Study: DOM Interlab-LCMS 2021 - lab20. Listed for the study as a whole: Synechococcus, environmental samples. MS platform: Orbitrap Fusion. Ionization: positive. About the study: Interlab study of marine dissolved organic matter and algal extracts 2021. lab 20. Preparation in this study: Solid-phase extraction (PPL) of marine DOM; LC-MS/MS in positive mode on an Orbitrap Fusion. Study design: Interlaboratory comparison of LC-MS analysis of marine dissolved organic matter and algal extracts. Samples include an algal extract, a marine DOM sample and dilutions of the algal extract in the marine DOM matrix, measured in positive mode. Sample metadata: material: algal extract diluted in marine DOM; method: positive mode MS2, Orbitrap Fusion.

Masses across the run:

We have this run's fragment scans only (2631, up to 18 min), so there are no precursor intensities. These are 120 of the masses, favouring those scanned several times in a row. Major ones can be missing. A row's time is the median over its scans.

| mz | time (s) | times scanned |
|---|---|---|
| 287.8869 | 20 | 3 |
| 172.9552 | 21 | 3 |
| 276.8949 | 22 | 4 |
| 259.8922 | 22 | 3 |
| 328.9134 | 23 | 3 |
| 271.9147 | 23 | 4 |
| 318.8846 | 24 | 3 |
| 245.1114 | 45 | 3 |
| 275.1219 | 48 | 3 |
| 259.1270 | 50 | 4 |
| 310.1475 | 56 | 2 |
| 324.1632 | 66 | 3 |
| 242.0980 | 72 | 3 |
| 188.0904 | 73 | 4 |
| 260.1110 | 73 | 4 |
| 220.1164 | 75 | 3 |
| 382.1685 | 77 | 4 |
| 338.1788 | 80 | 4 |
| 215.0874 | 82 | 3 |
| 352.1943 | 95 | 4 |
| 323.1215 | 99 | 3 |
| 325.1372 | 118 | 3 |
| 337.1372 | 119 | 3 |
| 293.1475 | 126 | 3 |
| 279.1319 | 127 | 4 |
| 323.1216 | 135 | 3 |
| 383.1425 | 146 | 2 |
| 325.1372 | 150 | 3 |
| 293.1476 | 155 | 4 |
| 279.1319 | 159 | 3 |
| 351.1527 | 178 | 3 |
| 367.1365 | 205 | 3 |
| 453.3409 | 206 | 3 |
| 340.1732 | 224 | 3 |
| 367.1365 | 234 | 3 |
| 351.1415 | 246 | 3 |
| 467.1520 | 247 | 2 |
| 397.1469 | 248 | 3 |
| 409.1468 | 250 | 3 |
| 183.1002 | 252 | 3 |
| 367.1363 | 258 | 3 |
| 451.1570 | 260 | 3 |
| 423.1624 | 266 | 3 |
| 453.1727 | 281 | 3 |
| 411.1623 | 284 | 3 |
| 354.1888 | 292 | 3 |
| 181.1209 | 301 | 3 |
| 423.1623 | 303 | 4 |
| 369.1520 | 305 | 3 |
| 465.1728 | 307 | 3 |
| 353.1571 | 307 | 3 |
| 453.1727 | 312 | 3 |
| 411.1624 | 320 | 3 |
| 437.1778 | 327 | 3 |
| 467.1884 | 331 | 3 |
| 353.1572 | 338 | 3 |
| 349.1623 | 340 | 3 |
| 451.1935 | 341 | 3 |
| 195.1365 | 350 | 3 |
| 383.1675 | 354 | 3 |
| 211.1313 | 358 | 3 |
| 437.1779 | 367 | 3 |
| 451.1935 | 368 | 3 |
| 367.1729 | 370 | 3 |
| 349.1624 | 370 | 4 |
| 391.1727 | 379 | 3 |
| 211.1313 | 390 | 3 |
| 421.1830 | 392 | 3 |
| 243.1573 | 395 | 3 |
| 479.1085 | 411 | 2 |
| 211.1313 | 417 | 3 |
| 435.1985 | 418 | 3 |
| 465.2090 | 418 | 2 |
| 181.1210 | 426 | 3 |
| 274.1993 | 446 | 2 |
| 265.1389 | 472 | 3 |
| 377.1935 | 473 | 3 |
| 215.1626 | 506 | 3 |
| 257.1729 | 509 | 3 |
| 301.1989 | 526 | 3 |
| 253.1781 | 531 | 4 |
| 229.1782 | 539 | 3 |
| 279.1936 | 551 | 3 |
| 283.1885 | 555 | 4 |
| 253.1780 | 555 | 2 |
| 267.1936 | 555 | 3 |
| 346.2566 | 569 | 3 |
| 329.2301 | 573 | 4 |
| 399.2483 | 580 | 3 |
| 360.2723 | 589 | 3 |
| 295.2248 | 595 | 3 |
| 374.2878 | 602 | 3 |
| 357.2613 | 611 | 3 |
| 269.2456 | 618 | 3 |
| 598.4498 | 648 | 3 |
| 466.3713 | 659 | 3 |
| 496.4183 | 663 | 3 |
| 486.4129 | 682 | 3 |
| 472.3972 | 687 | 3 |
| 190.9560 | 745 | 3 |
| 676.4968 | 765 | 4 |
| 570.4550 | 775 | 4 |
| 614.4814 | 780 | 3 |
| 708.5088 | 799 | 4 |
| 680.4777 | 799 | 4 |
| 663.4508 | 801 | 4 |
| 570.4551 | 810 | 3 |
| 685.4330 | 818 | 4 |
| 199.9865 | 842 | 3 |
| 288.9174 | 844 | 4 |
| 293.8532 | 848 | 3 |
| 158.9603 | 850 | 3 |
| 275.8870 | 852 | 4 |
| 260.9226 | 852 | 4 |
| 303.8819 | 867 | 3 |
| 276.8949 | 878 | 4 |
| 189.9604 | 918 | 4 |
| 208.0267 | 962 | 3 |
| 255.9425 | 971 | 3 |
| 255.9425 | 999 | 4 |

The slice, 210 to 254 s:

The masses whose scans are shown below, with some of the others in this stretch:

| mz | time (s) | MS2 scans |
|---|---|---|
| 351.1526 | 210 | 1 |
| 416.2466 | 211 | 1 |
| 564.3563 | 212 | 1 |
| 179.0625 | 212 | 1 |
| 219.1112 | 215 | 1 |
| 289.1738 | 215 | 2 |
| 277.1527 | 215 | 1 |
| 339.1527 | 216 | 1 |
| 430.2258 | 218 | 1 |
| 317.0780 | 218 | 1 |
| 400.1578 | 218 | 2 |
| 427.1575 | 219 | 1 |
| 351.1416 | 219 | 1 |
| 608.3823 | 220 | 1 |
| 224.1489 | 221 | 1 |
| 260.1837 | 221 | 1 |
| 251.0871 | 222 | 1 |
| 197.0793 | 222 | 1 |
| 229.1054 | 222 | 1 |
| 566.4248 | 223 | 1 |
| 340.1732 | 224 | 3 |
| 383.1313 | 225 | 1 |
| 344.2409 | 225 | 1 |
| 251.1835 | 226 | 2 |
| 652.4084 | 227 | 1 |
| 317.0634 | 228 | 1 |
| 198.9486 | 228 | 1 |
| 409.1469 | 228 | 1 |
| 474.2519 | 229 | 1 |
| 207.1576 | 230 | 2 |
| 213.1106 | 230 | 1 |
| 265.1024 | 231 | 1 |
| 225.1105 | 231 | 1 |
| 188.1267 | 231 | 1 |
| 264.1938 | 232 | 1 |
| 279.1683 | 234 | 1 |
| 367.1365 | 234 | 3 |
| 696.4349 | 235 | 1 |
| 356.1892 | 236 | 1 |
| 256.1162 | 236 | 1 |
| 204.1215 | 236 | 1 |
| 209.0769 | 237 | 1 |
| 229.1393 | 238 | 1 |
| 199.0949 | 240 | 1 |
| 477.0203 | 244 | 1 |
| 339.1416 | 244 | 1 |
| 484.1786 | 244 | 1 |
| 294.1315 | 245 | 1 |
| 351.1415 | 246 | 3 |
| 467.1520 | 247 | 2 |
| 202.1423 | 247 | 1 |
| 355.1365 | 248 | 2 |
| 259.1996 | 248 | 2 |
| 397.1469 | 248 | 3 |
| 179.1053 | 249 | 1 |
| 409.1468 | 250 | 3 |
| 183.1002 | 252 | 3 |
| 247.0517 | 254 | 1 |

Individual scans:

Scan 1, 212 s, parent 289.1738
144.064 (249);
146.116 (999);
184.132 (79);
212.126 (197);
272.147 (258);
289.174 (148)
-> Ion C13H25N2O5+, likely [M+H]+ of C13H24N2O5; structure open. Likely class: Carboxylic acids and derivatives.
Structure candidates for C13H24N2O5 [M+H]+, most likely first: COC(=O)C(N)CCC(=O)NC(CC(C)C)C(=O)OC (in silico): 12%; other: 88%
Peaks: 289.174 = precursor; 272.147 = C13H22NO5+ loss of NH3; 212.126 = C11H18NO3+ loss of C2H7NO2; 184.132 = C10H18NO2+; 146.116 = C7H16NO2+; 144.064 = C6H10NO3+

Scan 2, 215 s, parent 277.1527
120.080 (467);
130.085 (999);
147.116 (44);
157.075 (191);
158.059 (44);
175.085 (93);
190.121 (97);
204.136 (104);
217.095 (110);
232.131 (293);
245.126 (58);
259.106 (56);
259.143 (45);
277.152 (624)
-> Ion formula probably C15H21N2O3+.
Peaks: 277.152 = precursor; 259.143 = C15H19N2O2+ loss of H2O; 245.126 = C14H17N2O2+ loss of CH4O; 232.131 = C14H18NO2+ loss of CH3NO; 217.095 = C12H13N2O2+ loss of C3H8O; 204.136 = C13H18NO+ loss of C2H3NO2; 190.121 = C12H16NO+ loss of C3H5NO2; 175.085 = C10H11N2O+; 158.059 = C10H8NO+; 157.075 = C10H9N2+; 147.116 = C11H15+; 130.085 = C6H12NO2+; 120.080 = C8H10N+

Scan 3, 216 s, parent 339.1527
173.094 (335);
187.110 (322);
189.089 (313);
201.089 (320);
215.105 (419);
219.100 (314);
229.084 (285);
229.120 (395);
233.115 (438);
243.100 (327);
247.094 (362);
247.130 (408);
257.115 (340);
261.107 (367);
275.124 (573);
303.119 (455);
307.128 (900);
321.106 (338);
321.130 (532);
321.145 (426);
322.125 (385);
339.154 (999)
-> Ion formula probably C16H23N2O6+.
Peaks: 339.154 = precursor; 322.125 = C16H20NO6+ loss of NH3; 247.130 = C15H19O3+ loss of CH4N2O3; 247.094 = C14H15O4+ loss of C2H8N2O2; 243.100 = C15H15O3+; 233.115 = C14H17O3+; 229.120 = C15H17O2+; 229.084 = C14H13O3+; 219.100 = C13H15O3+; 215.105 = C14H15O2+; 201.089 = C13H13O2+; 189.089 = C12H13O2+; 187.110 = C13H15O+; 173.094 = C12H13O+

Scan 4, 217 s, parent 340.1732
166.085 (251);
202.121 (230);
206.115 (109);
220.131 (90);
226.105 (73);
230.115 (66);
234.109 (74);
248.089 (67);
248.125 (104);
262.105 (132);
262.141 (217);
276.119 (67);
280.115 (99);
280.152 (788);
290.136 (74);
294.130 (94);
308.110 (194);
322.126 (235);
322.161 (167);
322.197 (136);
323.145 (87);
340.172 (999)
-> Ion C17H26NO6+, likely [M+H]+ of C17H25NO6; structure open.
Peaks: 340.172 = precursor; 294.130 = C15H20NO5+ loss of C2H6O; 290.136 = C16H20NO4+; 280.152 = C15H22NO4+ loss of C2H4O2; 280.115 = C14H18NO5+ loss of C3H8O; 262.141 = C15H20NO3+ loss of C2H6O3; 262.105 = C14H16NO4+; 248.125 = C14H18NO3+ loss of C3H8O3; 230.115 = C14H16NO2+; 226.105 = C11H16NO4+; 220.131 = C13H18NO2+; 206.115 = C12H16NO2+; 202.121 = C13H16NO+; 166.085 = C9H12NO2+

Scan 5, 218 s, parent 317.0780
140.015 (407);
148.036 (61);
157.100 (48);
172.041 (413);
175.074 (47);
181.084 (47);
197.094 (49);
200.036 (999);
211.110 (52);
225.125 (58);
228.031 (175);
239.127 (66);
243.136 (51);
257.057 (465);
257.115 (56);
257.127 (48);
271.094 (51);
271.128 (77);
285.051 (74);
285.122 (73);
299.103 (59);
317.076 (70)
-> Ion C12H17N2O6S+, likely [M+H]+ of C12H16N2O6S; structure open. Likely class: Carboxylic acids and derivatives.
Structure candidates for C12H16N2O6S [M+H]+, most likely first: COC(=O)CNC(=O)C1CSC2(C(=O)OC)CCC(=O)N12 (in silico): 11%; other: 89%
Peaks: 317.076 = precursor; 285.051 = C11H13N2O5S+ loss of CH4O; 257.057 = C10H13N2O4S+ loss of C2H4O2; 228.031 = C9H10NO4S+ loss of C3H7NO2; 200.036 = C8H10NO3S+; 181.084 = C10H13O3+; 175.074 = C11H11O2+; 172.041 = C7H10NO2S+; 157.100 = C12H13+; 140.015 = C6H6NOS+

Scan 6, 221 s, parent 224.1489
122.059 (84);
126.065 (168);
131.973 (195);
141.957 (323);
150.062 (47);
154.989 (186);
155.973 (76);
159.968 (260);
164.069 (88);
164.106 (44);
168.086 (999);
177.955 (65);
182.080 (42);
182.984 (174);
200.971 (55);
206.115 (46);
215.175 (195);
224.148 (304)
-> Ion C10H18N5O+, likely [M+H]+ of C10H17N5O; structure open.

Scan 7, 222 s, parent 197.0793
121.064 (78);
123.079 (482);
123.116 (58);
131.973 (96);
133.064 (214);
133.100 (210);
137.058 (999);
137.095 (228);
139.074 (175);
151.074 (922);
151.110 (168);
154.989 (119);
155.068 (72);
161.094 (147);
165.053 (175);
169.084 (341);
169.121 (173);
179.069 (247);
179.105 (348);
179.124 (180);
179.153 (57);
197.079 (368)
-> Ion formula C10H13O4+; adduct and structure open.
Peaks: 197.079 = precursor; 179.069 = C10H11O3+ loss of H2O; 169.084 = C9H13O3+ loss of CO; 165.053 = C9H9O3+ loss of CH4O; 155.068 = C8H11O3+ loss of C2H2O; 151.074 = C9H11O2+ loss of CH2O2; 139.074 = C8H11O2+ loss of C2H2O2; 137.058 = C8H9O2+ loss of C2H4O2; 133.064 = C9H9O+ loss of CH2O2 + H2O; 123.079 = C8H11O+ loss of C2H2O3; 121.064 = C8H9O+ loss of C2H4O3

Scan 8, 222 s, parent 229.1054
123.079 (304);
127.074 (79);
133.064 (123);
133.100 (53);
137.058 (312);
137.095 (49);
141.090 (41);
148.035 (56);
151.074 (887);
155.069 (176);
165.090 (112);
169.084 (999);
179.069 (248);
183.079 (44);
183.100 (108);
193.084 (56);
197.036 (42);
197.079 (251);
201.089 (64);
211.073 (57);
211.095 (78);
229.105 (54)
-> Ion C11H17O5+, likely [M+H]+ of C11H16O5; structure open.
Peaks: 229.105 = precursor; 211.095 = C11H15O4+ loss of H2O; 197.079 = C10H13O4+ loss of CH4O; 193.084 = C11H13O3+ loss of 2 H2O; 183.100 = C10H15O3+ loss of CH2O2; 179.069 = C10H11O3+; 169.084 = C9H13O3+ loss of C2H4O2; 165.090 = C10H13O2+ loss of CH2O2 + H2O; 155.069 = C8H11O3+ loss of C3H6O2; 151.074 = C9H11O2+ loss of C2H6O3; 141.090 = C8H13O2+ loss of C3H4O3; 137.095 = C9H13O+ loss of C2H4O4; 137.058 = C8H9O2+ loss of C3H8O3; 133.100 = C10H13+ loss of CH4O5; 133.064 = C9H9O+; 127.074 = C7H11O2+; 123.079 = C8H11O+

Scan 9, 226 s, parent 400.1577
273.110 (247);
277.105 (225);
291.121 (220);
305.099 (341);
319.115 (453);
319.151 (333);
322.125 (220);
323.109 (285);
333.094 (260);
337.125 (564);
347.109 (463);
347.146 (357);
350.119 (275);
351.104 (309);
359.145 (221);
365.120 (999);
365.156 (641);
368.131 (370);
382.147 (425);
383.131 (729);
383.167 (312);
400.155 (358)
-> Ion formula C18H26NO9+; adduct and structure open.
Peaks: 400.155 = precursor; 383.131 = C18H23O9+ loss of NH3; 382.147 = C18H24NO8+ loss of H2O; 368.131 = C17H22NO8+ loss of CH4O; 365.120 = C18H21O8+ loss of H2O + NH3; 351.104 = C17H19O8+; 350.119 = C17H20NO7+; 347.109 = C18H19O7+ loss of 2 H2O + NH3; 337.125 = C17H21O7+ loss of CH5NO2; 333.094 = C17H17O7+; 323.109 = C16H19O7+ loss of C2H7NO2; 322.125 = C16H20NO6+ loss of C2H6O3; 319.115 = C17H19O6+; 305.099 = C16H17O6+; 291.121 = C16H19O5+; 277.105 = C15H17O5+; 273.110 = C16H17O4+

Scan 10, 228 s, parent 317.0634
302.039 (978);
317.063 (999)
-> Ion formula C16H13O7+; adduct and structure open. Likely class: Flavonoids.
Peaks: 317.063 = precursor; 302.039 = C15H10O7+•

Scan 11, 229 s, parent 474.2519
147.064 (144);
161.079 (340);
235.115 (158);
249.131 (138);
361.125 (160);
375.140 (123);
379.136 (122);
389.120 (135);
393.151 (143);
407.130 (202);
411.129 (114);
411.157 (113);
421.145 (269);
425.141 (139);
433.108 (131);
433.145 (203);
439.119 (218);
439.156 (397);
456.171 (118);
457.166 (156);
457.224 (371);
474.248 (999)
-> Neutral losses: NH3 to 457.224. Fragments with one fitting formula: 161.079 C7H13O4+, 147.064 C6H11O4+.

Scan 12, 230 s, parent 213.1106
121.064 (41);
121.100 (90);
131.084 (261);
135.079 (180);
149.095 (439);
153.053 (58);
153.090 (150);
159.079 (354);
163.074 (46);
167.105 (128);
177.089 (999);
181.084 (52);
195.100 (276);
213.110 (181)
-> Ion C11H17O4+, likely [M+H]+ of C11H16O4; structure open.
Peaks: 213.110 = precursor; 195.100 = C11H15O3+ loss of H2O; 181.084 = C10H13O3+ loss of CH4O; 177.089 = C11H13O2+ loss of 2 H2O; 167.105 = C10H15O2+ loss of CH2O2; 163.074 = C10H11O2+; 159.079 = C11H11O+ loss of 3 H2O; 153.090 = C9H13O2+ loss of C2H4O2; 153.053 = C8H9O3+ loss of C3H8O; 149.095 = C10H13O+ loss of CH2O2 + H2O; 135.079 = C9H11O+ loss of C2H6O3; 131.084 = C10H11+; 121.100 = C9H13+ loss of C2H4O4; 121.064 = C8H9O+ loss of C3H8O3

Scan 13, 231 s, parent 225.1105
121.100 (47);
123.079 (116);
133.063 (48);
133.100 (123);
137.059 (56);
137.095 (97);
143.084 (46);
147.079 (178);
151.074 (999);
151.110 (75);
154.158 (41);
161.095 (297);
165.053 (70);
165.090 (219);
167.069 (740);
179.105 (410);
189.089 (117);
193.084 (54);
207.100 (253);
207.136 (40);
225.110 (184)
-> Ion C12H17O4+, likely [M+H]+ of C12H16O4; structure open.
Peaks: 225.110 = precursor; 207.100 = C12H15O3+ loss of H2O; 193.084 = C11H13O3+ loss of CH4O; 189.089 = C12H13O2+ loss of 2 H2O; 179.105 = C11H15O2+ loss of CH2O2; 167.069 = C9H11O3+ loss of C3H6O; 165.090 = C10H13O2+ loss of C2H4O2; 165.053 = C9H9O3+ loss of C3H8O; 161.095 = C11H13O+ loss of CH2O2 + H2O; 151.110 = C10H15O+ loss of C2H2O3; 151.074 = C9H11O2+ loss of C3H6O2; 147.079 = C10H11O+ loss of C2H6O3; 143.084 = C11H11+; 137.095 = C9H13O+ loss of C3H4O3; 137.059 = C8H9O2+ loss of C4H8O2; 133.100 = C10H13+ loss of C2H4O4; 133.063 = C9H9O+ loss of C3H8O3; 123.079 = C8H11O+; 121.100 = C9H13+

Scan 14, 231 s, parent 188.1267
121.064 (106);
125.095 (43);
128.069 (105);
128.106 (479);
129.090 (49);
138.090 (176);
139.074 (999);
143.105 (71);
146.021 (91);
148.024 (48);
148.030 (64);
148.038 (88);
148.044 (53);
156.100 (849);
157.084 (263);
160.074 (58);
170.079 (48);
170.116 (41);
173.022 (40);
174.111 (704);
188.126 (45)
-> Ion C9H18NO3+, likely [M+H]+ of C9H17NO3; structure open.
Peaks: 188.126 = precursor; 174.111 = C8H16NO3+ loss of CH2; 170.116 = C9H16NO2+ loss of H2O; 157.084 = C8H13O3+ loss of CH5N; 156.100 = C8H14NO2+ loss of CH4O; 143.105 = C8H15O2+ loss of CH3NO; 139.074 = C8H11O2+; 138.090 = C8H12NO+; 129.090 = C7H13O2+ loss of C2H5NO; 128.106 = C7H14NO+ loss of C2H4O2; 128.069 = C6H10NO2+ loss of C3H8O; 125.095 = C8H13O+ loss of CH5NO2; 121.064 = C8H9O+

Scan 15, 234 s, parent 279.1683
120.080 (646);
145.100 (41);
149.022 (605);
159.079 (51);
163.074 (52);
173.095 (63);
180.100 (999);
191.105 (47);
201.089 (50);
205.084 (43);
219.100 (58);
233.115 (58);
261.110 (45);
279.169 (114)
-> Ion C15H23N2O3+, likely [M+H]+ of C15H22N2O3; structure open. Likely class: Carboxylic acids and derivatives.
Peaks: 279.169 = precursor; 233.115 = C14H17O3+ loss of CH6N2; 219.100 = C13H15O3+ loss of C2H8N2; 205.084 = C12H13O3+ loss of C3H10N2; 201.089 = C13H13O2+; 191.105 = C12H15O2+ loss of C3H8N2O; 180.100 = C10H14NO2+ loss of C5H9NO; 173.095 = C12H13O+; 163.074 = C10H11O2+; 159.079 = C11H11O+; 149.022 = C8H5O3+; 145.100 = C11H13+; 120.080 = C8H10N+

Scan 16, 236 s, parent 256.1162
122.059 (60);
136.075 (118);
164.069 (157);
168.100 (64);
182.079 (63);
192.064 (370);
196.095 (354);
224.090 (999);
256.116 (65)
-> Ion C12H18NO5+, likely [M+H]+ of C12H17NO5; structure open.
Structure candidates for C12H17NO5 [M+H]+, most likely first: COC(=O)CCC1(C)C=C(CC(=O)OC)NC1=O: 8%; COC(=O)C=C1CNC(=O)C1(C)CCC(=O)OC: 6%; COC(=O)CCC1C(=O)NC2(C)OC(=O)CC12C: 4%; other: 82%
Peaks: 256.116 = precursor; 224.090 = C11H14NO4+ loss of CH4O; 196.095 = C10H14NO3+ loss of C2H4O2; 192.064 = C10H10NO3+; 182.079 = C9H12NO3+ loss of C3H6O2; 168.100 = C9H14NO2+ loss of C3H4O3; 164.069 = C9H10NO2+ loss of C3H8O3; 136.075 = C8H10NO+; 122.059 = C7H8NO+

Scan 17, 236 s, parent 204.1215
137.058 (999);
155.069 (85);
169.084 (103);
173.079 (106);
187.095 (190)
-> Ion formula C9H18NO4+; adduct and structure open.
Peaks: 187.095 = C9H15O4+ loss of NH3; 173.079 = C8H13O4+ loss of CH5N; 169.084 = C9H13O3+ loss of H2O + NH3; 155.069 = C8H11O3+; 137.058 = C8H9O2+

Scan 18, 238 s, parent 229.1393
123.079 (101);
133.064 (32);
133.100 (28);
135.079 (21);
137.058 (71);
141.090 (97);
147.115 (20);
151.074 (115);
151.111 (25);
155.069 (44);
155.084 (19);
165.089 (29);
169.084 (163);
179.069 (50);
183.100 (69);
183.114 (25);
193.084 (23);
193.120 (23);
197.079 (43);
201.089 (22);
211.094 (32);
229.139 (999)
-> Fragments with one fitting formula: 155.069 C8H11O3+.

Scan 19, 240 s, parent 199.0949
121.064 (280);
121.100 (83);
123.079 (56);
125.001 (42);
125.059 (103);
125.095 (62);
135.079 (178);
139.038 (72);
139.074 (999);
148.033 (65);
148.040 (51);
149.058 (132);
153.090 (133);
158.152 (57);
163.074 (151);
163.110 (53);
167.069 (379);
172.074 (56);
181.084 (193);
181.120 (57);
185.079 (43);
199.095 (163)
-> Ion C10H15O4+, likely [M+H]+ of C10H14O4; structure open.
Peaks: 199.095 = precursor; 185.079 = C9H13O4+ loss of CH2; 181.084 = C10H13O3+ loss of H2O; 167.069 = C9H11O3+ loss of CH4O; 163.074 = C10H11O2+ loss of 2 H2O; 153.090 = C9H13O2+ loss of CH2O2; 149.058 = C9H9O2+; 139.074 = C8H11O2+ loss of C2H4O2; 139.038 = C7H7O3+ loss of C3H8O; 135.079 = C9H11O+ loss of CH2O2 + H2O; 125.095 = C8H13O+ loss of C2H2O3; 125.059 = C7H9O2+ loss of C3H6O2; 123.079 = C8H11O+ loss of C2H4O3; 121.100 = C9H13+ loss of CH2O4; 121.064 = C8H9O+ loss of C2H6O3

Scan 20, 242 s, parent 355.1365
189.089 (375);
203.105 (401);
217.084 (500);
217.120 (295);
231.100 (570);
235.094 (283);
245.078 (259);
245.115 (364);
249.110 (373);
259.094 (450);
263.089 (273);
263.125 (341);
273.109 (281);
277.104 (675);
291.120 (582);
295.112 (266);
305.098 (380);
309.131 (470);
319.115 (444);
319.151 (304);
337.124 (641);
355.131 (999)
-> Ion C17H23O8+, likely [M+H]+ of C17H22O8; structure open.
Peaks: 319.115 = C17H19O6+ loss of 2 H2O; 309.131 = C16H21O6+ loss of CH2O2; 305.098 = C16H17O6+; 291.120 = C16H19O5+ loss of CH2O2 + H2O; 277.104 = C15H17O5+ loss of C2H6O3; 273.109 = C16H17O4+; 263.125 = C15H19O4+ loss of C2H4O4; 263.089 = C14H15O5+ loss of C3H8O3; 259.094 = C15H15O4+; 249.110 = C14H17O4+; 245.115 = C15H17O3+; 245.078 = C14H13O4+; 235.094 = C13H15O4+; 231.100 = C14H15O3+; 217.120 = C14H17O2+; 217.084 = C13H13O3+; 203.105 = C13H15O2+; 189.089 = C12H13O2+

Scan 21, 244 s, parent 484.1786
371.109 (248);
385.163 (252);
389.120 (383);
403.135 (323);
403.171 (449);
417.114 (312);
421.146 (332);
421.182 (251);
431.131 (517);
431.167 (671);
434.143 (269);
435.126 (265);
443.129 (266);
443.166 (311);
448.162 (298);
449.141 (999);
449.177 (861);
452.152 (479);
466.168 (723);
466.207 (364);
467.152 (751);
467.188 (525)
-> Ion formula C22H30NO11+; adduct and structure open.
Peaks: 467.152 = C22H27O11+ loss of NH3; 466.168 = C22H28NO10+ loss of H2O; 452.152 = C21H26NO10+ loss of CH4O; 449.141 = C22H25O10+ loss of H2O + NH3; 435.126 = C21H23O10+; 431.131 = C22H23O9+ loss of 2 H2O + NH3; 421.146 = C21H25O9+ loss of CH5NO2; 417.114 = C21H21O9+; 403.135 = C21H23O8+; 389.120 = C20H21O8+; 371.109 = C20H19O7+

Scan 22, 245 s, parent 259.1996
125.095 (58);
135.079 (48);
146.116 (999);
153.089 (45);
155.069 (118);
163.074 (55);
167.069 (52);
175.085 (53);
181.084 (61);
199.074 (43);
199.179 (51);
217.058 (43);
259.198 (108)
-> Ion C13H27N2O3+, likely [M+H]+ of C13H26N2O3; structure open. Likely class: Carboxylic acids and derivatives.
Peaks: 259.198 = precursor; 199.179 = C11H23N2O+ loss of C2H4O2; 146.116 = C7H16NO2+; 135.079 = C9H11O+; 125.095 = C8H13O+

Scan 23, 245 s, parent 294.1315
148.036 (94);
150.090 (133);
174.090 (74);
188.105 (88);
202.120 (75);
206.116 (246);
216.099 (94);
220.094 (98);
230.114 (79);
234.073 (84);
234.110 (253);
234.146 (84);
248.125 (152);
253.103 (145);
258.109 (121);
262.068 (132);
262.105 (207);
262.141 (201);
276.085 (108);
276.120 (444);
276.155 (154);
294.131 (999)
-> Ion formula C15H20NO5+; adduct and structure open.
Peaks: 294.131 = precursor; 276.120 = C15H18NO4+ loss of H2O; 262.105 = C14H16NO4+ loss of CH4O; 234.110 = C13H16NO3+ loss of C2H4O2; 234.073 = C12H12NO4+ loss of C3H8O; 220.094 = C12H14NO3+ loss of C3H6O2; 216.099 = C13H14NO2+ loss of C2H6O3; 206.116 = C12H16NO2+ loss of C3H4O3; 202.120 = C13H16NO+ loss of C2H4O4; 188.105 = C12H14NO+; 174.090 = C11H12NO+; 150.090 = C9H12NO+

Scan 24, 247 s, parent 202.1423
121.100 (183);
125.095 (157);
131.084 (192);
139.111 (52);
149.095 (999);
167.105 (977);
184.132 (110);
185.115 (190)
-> Ion C10H20NO3+, likely [M+NH4]+ of C10H16O3; structure open. Likely class: Lactones.
Structure candidates for C10H16O3 [M+NH4]+, most likely first: CC(=O)CCCCC1CCC(=O)O1 (in silico): 17%; CC(=O)CCC1CC(=O)OC1(C)C: 3%; 6,6-dimethyl-5-(2-oxopropyl)oxan-2-one, CC(=O)CC1CCC(=O)OC1(C)C: 3%; other: 77%
Peaks: 185.115 = C10H17O3+ loss of NH3; 184.132 = C10H18NO2+ loss of H2O; 167.105 = C10H15O2+ loss of H2O + NH3; 149.095 = C10H13O+ loss of 2 H2O + NH3; 139.111 = C9H15O+ loss of CH5NO2; 131.084 = C10H11+; 125.095 = C8H13O+ loss of C2H7NO2; 121.100 = C9H13+

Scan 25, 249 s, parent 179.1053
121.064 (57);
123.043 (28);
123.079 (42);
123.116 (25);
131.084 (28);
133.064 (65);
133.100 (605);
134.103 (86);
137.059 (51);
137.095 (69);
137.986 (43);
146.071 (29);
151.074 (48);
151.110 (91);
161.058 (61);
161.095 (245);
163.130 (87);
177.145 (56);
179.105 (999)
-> Ion formula C11H15O2+; adduct and structure open.
Peaks: 179.105 = precursor; 161.095 = C11H13O+ loss of H2O; 151.110 = C10H15O+ loss of CO; 151.074 = C9H11O2+ loss of C2H4; 137.095 = C9H13O+ loss of C2H2O; 137.059 = C8H9O2+ loss of C3H6; 133.100 = C10H13+ loss of CH2O2; 133.064 = C9H9O+ loss of C2H6O; 131.084 = C10H11+ loss of CH4O2; 123.116 = C9H15+ loss of C2O2; 123.079 = C8H11O+ loss of C3H4O; 123.043 = C7H7O2+ loss of C4H8; 121.064 = C8H9O+ loss of C3H6O

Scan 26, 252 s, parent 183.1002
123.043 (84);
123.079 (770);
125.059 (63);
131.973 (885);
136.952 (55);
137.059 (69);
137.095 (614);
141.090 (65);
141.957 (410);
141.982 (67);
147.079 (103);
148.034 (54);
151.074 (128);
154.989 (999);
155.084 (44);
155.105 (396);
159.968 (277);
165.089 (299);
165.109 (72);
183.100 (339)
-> Ion formula C10H15O3+; adduct and structure open.

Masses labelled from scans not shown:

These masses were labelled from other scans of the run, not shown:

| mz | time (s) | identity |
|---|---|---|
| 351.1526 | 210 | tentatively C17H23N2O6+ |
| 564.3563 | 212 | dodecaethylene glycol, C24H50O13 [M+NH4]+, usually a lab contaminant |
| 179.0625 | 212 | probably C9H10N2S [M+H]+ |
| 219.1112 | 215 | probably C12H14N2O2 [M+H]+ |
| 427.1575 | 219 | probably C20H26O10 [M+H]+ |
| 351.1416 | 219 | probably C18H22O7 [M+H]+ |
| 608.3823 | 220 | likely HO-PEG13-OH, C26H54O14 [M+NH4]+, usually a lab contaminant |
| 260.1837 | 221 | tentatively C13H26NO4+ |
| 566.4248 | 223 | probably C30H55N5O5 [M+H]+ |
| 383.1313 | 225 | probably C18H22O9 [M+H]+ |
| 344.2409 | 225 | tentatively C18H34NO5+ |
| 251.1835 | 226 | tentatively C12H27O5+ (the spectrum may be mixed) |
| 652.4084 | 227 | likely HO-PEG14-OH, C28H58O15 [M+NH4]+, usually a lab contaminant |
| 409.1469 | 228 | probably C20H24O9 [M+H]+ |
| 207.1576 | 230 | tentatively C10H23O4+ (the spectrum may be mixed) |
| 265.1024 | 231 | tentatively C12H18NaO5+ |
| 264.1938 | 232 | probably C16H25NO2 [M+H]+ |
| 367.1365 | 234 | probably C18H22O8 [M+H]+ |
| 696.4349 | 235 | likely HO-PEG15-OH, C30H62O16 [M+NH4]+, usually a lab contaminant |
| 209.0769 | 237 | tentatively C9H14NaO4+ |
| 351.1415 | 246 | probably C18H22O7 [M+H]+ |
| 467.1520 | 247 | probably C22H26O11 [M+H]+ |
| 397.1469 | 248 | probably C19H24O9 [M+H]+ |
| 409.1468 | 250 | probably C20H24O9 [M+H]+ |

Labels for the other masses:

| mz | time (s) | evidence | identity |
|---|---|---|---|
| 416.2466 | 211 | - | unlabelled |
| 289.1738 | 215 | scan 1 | probably C13H24N2O5 [M+H]+ |
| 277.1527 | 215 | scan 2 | tentatively C15H21N2O3+ |
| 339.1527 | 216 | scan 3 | tentatively C16H23N2O6+ |
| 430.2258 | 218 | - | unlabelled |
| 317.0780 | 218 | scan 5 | probably C12H16N2O6S [M+H]+ |
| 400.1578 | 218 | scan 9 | C18H26NO9+ |
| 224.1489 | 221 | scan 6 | probably C10H17N5O [M+H]+ |
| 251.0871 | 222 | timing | probably [M+Na]+ of the molecule that gives 229.1054 (C11H16O5) |
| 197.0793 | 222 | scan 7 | C10H13O4+ |
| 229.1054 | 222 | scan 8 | probably C11H16O5 [M+H]+ |
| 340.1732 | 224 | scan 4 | probably C17H25NO6 [M+H]+ |
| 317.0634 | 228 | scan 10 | C16H13O7+ |
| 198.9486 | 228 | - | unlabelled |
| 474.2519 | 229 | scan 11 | unlabelled |
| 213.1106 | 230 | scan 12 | probably C11H16O4 [M+H]+ |
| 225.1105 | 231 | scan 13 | probably C12H16O4 [M+H]+ |
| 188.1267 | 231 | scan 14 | probably C9H17NO3 [M+H]+ |
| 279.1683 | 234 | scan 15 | probably C15H22N2O3 [M+H]+ |
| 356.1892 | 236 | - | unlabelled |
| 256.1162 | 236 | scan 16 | probably C12H17NO5 [M+H]+ |
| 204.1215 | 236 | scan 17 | C9H18NO4+ |
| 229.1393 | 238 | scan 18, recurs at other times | unlabelled (perhaps background, or a peak's tail) |
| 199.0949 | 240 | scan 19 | probably C10H14O4 [M+H]+ |
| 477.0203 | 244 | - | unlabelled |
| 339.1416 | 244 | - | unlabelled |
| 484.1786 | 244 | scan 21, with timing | probably [M+NH4]+ of the molecule that gives 467.1520 (C22H26O11) |
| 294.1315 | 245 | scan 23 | C15H20NO5+ |
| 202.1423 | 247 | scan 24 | probably C10H16O3 [M+NH4]+ |
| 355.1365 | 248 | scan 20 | probably C17H22O8 [M+H]+ |
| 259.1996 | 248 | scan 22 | probably C13H26N2O3 [M+H]+ |
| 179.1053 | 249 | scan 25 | C11H15O2+ |
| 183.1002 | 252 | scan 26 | probably C10H15O3+ |
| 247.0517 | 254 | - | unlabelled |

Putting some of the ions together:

- At 222 s, 2 masses probably come from one molecule, C11H16O5: 229.1054 [M+H]+ and 251.0871 [M+Na]+.
- At 247 s, 2 masses probably come from one molecule, C22H26O11: 467.1520 [M+H]+ and 484.1786 [M+NH4]+.